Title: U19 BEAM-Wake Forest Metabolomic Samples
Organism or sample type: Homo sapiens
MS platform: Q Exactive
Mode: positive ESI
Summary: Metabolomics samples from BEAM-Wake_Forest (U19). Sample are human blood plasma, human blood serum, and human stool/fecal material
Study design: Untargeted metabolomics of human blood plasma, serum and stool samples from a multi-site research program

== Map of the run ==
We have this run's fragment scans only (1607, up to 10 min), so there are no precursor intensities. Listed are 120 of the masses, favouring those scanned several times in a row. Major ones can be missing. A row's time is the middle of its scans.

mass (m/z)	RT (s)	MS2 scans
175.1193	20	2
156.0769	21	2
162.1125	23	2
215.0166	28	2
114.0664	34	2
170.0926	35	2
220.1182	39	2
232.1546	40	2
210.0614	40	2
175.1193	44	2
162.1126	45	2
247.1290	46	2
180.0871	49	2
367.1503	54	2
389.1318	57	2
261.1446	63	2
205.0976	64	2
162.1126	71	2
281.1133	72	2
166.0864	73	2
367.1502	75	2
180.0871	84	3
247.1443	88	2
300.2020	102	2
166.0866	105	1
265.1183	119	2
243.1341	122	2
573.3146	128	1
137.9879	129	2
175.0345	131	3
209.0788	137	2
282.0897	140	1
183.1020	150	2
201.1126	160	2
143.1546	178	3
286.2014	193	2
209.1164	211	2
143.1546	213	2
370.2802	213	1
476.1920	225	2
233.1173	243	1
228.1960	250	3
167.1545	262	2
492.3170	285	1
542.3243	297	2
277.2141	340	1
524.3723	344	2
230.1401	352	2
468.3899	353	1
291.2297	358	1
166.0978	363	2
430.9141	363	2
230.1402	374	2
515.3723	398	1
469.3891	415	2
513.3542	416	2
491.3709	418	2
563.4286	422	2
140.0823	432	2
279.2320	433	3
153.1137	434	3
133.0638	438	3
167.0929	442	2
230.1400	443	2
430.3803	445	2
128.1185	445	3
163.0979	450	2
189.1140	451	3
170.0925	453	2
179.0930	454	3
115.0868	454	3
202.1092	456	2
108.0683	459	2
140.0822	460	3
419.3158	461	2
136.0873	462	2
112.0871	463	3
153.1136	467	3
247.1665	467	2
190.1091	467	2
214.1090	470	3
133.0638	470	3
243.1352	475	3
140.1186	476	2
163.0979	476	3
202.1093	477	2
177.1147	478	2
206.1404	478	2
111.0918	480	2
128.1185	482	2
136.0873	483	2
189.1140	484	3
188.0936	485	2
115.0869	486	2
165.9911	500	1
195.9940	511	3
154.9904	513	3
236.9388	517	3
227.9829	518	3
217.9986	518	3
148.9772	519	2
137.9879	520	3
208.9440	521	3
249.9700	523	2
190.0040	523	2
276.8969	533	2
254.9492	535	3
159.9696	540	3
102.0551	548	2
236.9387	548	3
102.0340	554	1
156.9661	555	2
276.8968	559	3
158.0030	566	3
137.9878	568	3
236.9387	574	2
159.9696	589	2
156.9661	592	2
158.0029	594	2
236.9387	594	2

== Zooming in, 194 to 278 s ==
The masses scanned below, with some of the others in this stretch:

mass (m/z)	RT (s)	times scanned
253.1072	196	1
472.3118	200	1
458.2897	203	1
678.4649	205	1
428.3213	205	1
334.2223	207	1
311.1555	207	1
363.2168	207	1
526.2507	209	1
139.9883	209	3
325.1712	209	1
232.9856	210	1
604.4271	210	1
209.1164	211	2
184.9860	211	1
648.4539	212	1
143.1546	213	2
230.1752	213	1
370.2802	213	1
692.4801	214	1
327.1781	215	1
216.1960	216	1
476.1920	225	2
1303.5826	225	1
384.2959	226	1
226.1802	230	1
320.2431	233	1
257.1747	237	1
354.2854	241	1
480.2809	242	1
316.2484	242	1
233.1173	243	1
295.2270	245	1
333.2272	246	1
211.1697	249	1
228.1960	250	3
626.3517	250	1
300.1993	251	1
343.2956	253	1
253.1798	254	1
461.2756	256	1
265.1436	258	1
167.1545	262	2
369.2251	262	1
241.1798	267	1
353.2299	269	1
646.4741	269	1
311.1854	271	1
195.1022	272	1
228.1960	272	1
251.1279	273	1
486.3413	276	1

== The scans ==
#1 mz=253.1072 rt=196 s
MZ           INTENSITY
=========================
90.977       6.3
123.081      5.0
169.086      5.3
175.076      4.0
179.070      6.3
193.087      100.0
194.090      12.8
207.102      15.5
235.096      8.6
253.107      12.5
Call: Ion C13H17O5+, likely [M+H]+ of C13H16O5; structure open.
Peak assignments:
  123.081: C8H11O+
  169.086: C9H13O3+
  175.076: C11H11O2+
  179.070: C10H11O3+
  193.087: C11H13O3+
  207.102: C12H15O3+
  235.096: C13H15O4+
  253.107: C13H17O5+ precursor

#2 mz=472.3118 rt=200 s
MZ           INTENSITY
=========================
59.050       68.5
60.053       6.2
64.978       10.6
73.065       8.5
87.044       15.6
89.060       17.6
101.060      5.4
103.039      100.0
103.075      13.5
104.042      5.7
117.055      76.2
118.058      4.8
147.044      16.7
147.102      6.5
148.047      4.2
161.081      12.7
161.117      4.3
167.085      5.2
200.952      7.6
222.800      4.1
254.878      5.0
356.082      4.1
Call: Ion C21H46NO10+, likely [M+NH4]+ of C21H42O10; structure open.
Possible structures (probability):
  CCCCOCCOCCOCCOCCOCCOCCOCCOCC(=O)OC as [M+NH4]+: 24%
  COCCOCCOCCOCCOCCOCCOCCOCC(=O)OC(C)(C)C as [M+NH4]+: 13%
  COCCOCCOCCOCCOCCOCCOCCOCCOCCOCCN as [M+H]+: 6%
  other: 57%
Peak assignments:
  59.050: C3H7O+
  73.065: C4H9O+
  87.044: C4H7O2+
  89.060: C4H9O2+
  101.060: C5H9O2+
  103.039: C4H7O3+
  103.075: C5H11O2+
  117.055: C5H9O3+
  147.044: C9H7O2+
  147.102: C7H15O3+
  161.081: C7H13O4+
  161.117: C8H17O3+
  167.085: C13H11+

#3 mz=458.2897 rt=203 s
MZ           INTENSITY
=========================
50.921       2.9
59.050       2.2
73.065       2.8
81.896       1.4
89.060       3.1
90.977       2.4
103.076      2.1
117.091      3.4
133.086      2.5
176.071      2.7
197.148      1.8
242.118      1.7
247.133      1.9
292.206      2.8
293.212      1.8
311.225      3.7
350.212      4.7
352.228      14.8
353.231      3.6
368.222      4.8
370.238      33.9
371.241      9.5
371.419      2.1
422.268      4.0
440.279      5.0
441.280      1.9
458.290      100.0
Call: The ion is best explained as C27H40NO5+.
Peak assignments:
  59.050: C3H7O+
  73.065: C4H9O+
  103.076: C5H11O2+
  117.091: C6H13O2+
  176.071: C10H10NO2+
  242.118: C15H16NO2+
  247.133: C15H19O3+
  292.206: C21H26N+
  293.212: C18H29O3+
  311.225: C21H29NO+•
  352.228: C23H30NO2+
  368.222: C23H30NO3+
  370.238: C23H32NO3+
  440.279: C27H38NO4+
  458.290: C27H40NO5+ precursor

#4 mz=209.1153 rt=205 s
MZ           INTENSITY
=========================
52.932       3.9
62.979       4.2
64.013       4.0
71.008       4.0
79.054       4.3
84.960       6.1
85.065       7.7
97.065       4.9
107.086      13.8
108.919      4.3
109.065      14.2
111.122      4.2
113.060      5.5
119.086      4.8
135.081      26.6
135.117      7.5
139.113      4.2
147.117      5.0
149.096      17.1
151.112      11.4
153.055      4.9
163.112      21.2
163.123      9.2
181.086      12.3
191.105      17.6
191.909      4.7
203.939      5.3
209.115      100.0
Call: Tentative composition C10H18NaO3+. This spectrum alone may not be enough to confirm it.
Peak assignments:
  79.054: C6H7+
  85.065: C5H9O+
  97.065: C6H9O+
  107.086: C8H11+
  109.065: C7H9O+
  113.060: C6H9O2+
  119.086: C9H11+
  135.081: C9H11O+
  135.117: C10H15+
  139.113: C9H15O+
  149.096: C10H13O+
  151.112: C10H15O+
  191.105: C10H16NaO2+
  209.115: C10H18NaO3+ precursor

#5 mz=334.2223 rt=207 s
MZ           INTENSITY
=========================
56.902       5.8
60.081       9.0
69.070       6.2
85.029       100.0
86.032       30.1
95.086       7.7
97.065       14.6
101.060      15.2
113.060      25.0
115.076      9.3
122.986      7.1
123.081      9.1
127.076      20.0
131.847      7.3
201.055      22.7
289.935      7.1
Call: acylcarnitine; CAR 9:0;O2; C16H31NO6; [M+H]+.
Peak assignments:
  60.081: C3H10N+
  69.070: C5H9+
  85.029: C4H5O2+
  95.086: C7H11+
  97.065: C6H9O+
  101.060: C5H9O2+
  113.060: C6H9O2+
  115.076: C6H11O2+
  123.081: C8H11O+
  127.076: C7H11O2+

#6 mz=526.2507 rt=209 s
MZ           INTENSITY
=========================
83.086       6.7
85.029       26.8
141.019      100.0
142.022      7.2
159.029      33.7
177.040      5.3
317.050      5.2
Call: Ion C22H40NO13+, likely [M+NH4]+ of C22H36O13; structure open.
Peak assignments:
  83.086: C6H11+
  85.029: C4H5O2+
  141.019: C6H5O4+
  159.029: C6H7O5+
  177.040: C6H9O6+

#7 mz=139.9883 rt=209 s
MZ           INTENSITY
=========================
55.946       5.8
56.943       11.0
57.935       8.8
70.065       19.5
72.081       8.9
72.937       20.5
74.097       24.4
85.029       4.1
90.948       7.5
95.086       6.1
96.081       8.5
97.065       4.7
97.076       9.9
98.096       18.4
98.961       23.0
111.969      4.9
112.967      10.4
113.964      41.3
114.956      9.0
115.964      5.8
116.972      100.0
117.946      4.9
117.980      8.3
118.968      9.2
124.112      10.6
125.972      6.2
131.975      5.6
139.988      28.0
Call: Reads as inorganic or metal-containing ion.

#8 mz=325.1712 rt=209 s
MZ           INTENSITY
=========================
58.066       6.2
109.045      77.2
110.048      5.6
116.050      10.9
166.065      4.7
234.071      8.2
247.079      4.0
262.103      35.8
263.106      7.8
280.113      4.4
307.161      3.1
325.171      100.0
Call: Citalopram, C20H21FN2O, [M+H]+, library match (level 2). SMILES CN(C)CCCC1(c2ccc(F)cc2)OCc2cc(C#N)ccc21.
Peak assignments:
  58.066: C3H8N+ dimethyliminium
  109.045: C7H6F+ fluorobenzyl
  116.050: C8H6N+
  166.065: C12H8N+
  262.103: C18H13FN+
  280.113: C18H15FNO+
  307.161: C20H20FN2+
  325.171: C20H22FN2O+ precursor

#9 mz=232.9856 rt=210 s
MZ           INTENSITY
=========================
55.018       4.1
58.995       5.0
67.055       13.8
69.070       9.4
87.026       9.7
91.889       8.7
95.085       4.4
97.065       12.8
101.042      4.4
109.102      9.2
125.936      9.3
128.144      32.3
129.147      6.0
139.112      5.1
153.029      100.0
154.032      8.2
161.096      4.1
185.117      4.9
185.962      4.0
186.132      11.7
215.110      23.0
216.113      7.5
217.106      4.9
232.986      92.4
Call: Mass differences fit SO3 to 153.029.

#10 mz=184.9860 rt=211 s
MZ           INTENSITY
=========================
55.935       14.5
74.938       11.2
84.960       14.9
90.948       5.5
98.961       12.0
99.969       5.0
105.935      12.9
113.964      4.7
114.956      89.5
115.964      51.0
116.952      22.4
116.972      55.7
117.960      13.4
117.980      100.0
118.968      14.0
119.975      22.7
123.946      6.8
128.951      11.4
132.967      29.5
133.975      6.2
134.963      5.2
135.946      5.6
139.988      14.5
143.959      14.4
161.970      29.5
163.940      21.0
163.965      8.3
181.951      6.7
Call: Reads as inorganic or metal-containing ion. This scan alone may not settle the call.

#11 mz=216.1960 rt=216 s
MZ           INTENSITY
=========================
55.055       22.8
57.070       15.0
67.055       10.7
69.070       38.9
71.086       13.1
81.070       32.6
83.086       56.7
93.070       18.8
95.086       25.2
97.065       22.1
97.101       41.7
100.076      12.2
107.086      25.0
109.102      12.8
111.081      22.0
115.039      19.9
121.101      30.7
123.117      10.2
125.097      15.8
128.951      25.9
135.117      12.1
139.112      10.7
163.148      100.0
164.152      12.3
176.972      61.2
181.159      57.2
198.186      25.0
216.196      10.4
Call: The ion is C12H26NO2+.
Possible structures for C12H25NO2 [M+H]+ (probability):
  12-hydroxydodecanamide, NC(=O)CCCCCCCCCCCO: 15%
  3-hydroxydodecanamide, CCCCCCCCCC(O)CC(N)=O: 7%
  other: 78%
Peak assignments:
  55.055: C4H7+
  57.070: C4H9+
  67.055: C5H7+
  69.070: C5H9+
  71.086: C5H11+
  81.070: C6H9+
  83.086: C6H11+
  93.070: C7H9+
  95.086: C7H11+
  97.065: C6H9O+
  97.101: C7H13+
  100.076: C5H10NO+
  107.086: C8H11+
  109.102: C8H13+
  111.081: C7H11O+
  121.101: C9H13+
  123.117: C9H15+
  135.117: C10H15+
  139.112: C9H15O+
  163.148: C12H19+
  181.159: C12H21O+
  198.186: C12H24NO+
  216.196: C12H26NO2+ precursor

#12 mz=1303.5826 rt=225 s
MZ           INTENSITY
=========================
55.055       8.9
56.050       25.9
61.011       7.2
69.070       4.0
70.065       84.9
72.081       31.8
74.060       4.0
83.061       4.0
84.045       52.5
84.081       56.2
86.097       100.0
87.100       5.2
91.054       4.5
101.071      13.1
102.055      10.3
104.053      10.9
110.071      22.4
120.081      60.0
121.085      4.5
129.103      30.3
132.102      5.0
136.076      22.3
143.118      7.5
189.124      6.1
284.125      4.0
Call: Small ions: 143.118 C7H15N2O+, 136.076 C8H10NO+, 129.103 C6H13N2O+, 120.081 C8H10N+, 110.071 C5H8N3+, 102.055 C4H8NO2+, 101.071 C4H9N2O+, 86.097 C5H12N+, 84.081 C5H10N+, 84.045 C4H6NO+, 72.081 C4H10N+, 70.065 C4H8N+, 56.050 C3H6N+, 55.055 C4H7+. Possible markers: 136.076 (tyrosine immonium), 120.081 (phenylalanine immonium), 110.071 (histidine immonium).

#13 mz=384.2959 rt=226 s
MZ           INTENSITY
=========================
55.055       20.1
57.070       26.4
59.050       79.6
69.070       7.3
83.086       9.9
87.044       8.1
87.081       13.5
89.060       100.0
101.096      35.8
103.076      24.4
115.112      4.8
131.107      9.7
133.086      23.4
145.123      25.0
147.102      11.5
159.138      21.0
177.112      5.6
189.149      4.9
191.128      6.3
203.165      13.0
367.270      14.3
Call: Ion C18H42NO7+, likely [M+NH4]+ of C18H38O7; structure open. Class: Organooxygen compounds.
Possible structures for C18H38O7 [M+NH4]+ (probability):
  CCCCOCCCOCCOCCOCCOCCOCCOC (in silico): 7%
  CCCCCOCCOCCOCCOCCOCCOCCOC: 6%
  other: 87%
Peak assignments:
  55.055: C4H7+
  57.070: C4H9+
  59.050: C3H7O+
  69.070: C5H9+
  83.086: C6H11+
  87.044: C4H7O2+
  87.081: C5H11O+
  89.060: C4H9O2+
  101.096: C6H13O+
  103.076: C5H11O2+
  115.112: C7H15O+
  131.107: C7H15O2+
  133.086: C6H13O3+
  145.123: C8H17O2+
  147.102: C7H15O3+
  159.138: C9H19O2+
  177.112: C8H17O4+
  189.149: C10H21O3+
  191.128: C9H19O4+
  203.165: C11H23O3+
  367.270: C18H39O7+

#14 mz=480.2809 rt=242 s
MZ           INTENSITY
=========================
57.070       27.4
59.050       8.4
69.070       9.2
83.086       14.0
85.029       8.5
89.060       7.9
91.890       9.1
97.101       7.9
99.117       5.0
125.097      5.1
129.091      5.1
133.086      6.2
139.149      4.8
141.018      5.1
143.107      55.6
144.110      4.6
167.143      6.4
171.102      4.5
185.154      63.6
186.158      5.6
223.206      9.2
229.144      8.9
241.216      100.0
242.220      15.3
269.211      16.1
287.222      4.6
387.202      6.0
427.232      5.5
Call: Ion C22H42NO10+, likely [M+NH4]+ of C22H38O10; structure open.
Peak assignments:
  57.070: C4H9+
  59.050: C3H7O+
  69.070: C5H9+
  83.086: C6H11+
  85.029: C4H5O2+
  89.060: C4H9O2+
  97.101: C7H13+
  99.117: C7H15+
  125.097: C8H13O+
  129.091: C7H13O2+
  133.086: C6H13O3+
  139.149: C10H19+
  141.018: C6H5O4+
  143.107: C8H15O2+
  167.143: C11H19O+
  171.102: C9H15O3+
  185.154: C11H21O2+
  223.206: C15H27O+
  229.144: C12H21O4+
  241.216: C15H29O2+
  269.211: C16H29O3+
  287.222: C16H31O4+
  387.202: C19H31O8+

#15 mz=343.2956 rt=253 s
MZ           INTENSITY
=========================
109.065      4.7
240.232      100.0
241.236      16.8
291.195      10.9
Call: The ion is C19H39N2O3+. Class: Carboxylic acids and derivatives.
Peak assignments:
  109.065: C7H9O+
  240.232: C15H30NO+

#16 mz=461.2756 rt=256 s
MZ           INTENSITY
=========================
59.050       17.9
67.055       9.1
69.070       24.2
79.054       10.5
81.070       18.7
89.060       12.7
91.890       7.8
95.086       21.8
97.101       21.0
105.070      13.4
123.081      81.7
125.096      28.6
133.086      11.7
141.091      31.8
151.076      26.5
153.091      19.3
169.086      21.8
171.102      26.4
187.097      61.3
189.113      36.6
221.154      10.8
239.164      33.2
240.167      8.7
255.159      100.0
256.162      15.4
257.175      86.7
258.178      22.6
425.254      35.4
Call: Ion C23H41O9+, likely [M+H]+ of C23H40O9; structure open.
Peak assignments:
  59.050: C3H7O+
  67.055: C5H7+
  69.070: C5H9+
  79.054: C6H7+
  81.070: C6H9+
  89.060: C4H9O2+
  95.086: C7H11+
  97.101: C7H13+
  105.070: C8H9+
  123.081: C8H11O+
  125.096: C8H13O+
  133.086: C6H13O3+
  141.091: C8H13O2+
  151.076: C9H11O2+
  153.091: C9H13O2+
  169.086: C9H13O3+
  171.102: C9H15O3+
  187.097: C9H15O4+
  189.113: C9H17O4+
  221.154: C14H21O2+
  239.164: C14H23O3+
  255.159: C14H23O4+
  257.175: C14H25O4+
  425.254: C23H37O7+

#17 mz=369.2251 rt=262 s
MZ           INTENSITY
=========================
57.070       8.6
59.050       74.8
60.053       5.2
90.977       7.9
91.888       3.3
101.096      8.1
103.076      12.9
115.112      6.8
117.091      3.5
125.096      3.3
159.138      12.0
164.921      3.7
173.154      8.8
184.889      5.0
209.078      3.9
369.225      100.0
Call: Ion C18H34NaO6+, likely [M+Na]+ of C18H34O6; structure open. Class: Fatty Acyls. This ion alone may not settle the call.
Peak assignments:
  57.070: C4H9+
  59.050: C3H7O+
  101.096: C6H13O+
  103.076: C5H11O2+
  115.112: C7H15O+
  117.091: C6H13O2+
  125.096: C8H13O+
  159.138: C9H19O2+
  173.154: C10H21O2+
  209.078: C9H14NaO4+
  369.225: C18H34NaO6+ precursor

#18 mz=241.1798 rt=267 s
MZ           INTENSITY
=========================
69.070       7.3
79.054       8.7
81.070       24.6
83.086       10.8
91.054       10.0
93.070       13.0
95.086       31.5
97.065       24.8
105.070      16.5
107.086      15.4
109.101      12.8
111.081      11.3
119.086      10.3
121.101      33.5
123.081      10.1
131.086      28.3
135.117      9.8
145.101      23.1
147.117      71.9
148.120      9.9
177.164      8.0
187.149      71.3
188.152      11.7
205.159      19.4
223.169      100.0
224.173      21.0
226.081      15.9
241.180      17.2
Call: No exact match. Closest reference: FA 18:2;O ([M+H]+ 297.2424), shifted by -56.0626 (-C4H8). 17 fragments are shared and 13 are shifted. Formula C14H24O3, [M+H]+. Treat the relationship as a lead only.
Peak assignments:
  79.054: C6H7+
  81.070: C6H9+
  83.086: C6H11+
  91.054: C7H7+
  93.070: C7H9+
  95.086: C7H11+
  97.065: C6H9O+
  105.070: C8H9+
  107.086: C8H11+
  109.101: C8H13+
  111.081: C7H11O+
  119.086: C9H11+
  121.101: C9H13+
  123.081: C8H11O+
  131.086: C10H11+
  135.117: C10H15+
  145.101: C11H13+
  147.117: C11H15+
  177.164: C13H21+
  187.149: C14H19+
  205.159: C14H21O+
  223.169: C14H23O2+
  241.180: C14H25O3+ precursor

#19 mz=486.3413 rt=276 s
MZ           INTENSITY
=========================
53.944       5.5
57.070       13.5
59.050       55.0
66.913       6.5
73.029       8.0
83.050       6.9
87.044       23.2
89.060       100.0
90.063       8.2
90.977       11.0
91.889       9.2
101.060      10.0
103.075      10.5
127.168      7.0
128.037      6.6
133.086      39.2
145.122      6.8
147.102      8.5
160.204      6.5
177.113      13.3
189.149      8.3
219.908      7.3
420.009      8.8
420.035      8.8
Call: Small ions: 147.102 C7H15O3+, 145.122 C8H17O2+, 133.086 C6H13O3+, 103.075 C5H11O2+, 101.060 C5H9O2+, 89.060 C4H9O2+, 87.044 C4H7O2+, 83.050 C5H7O+, 73.029 C3H5O2+, 59.050 C3H7O+, 57.070 C4H9+. Possible markers: 133.086 (polyethylene glycol unit), 89.060 (polyethylene glycol unit).

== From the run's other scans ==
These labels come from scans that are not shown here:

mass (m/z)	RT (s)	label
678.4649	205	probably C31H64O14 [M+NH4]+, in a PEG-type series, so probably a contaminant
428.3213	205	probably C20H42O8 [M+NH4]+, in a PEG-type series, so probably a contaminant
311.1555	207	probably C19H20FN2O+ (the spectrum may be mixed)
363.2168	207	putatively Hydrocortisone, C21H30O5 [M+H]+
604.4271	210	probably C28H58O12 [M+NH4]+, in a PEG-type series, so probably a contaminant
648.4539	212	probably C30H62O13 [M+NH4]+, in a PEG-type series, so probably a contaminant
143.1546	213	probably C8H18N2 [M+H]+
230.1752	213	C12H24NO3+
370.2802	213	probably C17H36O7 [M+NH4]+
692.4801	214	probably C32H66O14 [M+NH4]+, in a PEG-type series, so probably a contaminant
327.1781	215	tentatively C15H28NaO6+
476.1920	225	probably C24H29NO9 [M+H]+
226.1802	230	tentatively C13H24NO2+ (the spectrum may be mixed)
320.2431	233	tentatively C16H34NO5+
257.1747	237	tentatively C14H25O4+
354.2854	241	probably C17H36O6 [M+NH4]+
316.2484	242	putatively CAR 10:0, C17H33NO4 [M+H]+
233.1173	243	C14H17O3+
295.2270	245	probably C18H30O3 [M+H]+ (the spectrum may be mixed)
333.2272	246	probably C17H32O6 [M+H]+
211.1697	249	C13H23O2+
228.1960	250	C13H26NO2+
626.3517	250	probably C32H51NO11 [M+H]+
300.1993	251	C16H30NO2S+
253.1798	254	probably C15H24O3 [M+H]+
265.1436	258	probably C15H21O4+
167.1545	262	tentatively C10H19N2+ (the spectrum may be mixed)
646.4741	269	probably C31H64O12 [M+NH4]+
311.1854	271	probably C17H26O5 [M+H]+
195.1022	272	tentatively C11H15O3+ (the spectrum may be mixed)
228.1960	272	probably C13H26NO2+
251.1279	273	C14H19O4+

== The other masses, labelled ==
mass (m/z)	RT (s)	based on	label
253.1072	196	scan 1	probably C13H16O5 [M+H]+
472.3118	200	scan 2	probably C21H42O10 [M+NH4]+
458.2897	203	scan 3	C27H40NO5+
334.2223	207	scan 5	CAR 9:0;O2, C16H31NO6 [M+H]+
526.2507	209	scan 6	probably C22H36O13 [M+NH4]+
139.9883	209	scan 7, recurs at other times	probably an inorganic or metal-containing ion (perhaps background, or a peak's tail)
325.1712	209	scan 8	putatively Citalopram, C20H21FN2O [M+H]+
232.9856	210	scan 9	unlabelled
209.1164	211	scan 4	tentatively C10H18NaO3+
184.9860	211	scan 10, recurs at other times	probably an inorganic or metal-containing ion (perhaps background, or a peak's tail)
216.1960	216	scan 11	C12H26NO2+
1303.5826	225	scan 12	unlabelled
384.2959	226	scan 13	probably C18H38O7 [M+NH4]+, in a PEG-type series, so probably a contaminant
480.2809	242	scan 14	probably C22H38O10 [M+NH4]+
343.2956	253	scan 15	C19H39N2O3+
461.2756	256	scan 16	probably C23H40O9 [M+H]+
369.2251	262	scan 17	probably C18H34O6 [M+Na]+
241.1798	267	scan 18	probably C14H24O3 [M+H]+
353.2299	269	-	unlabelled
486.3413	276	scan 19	unlabelled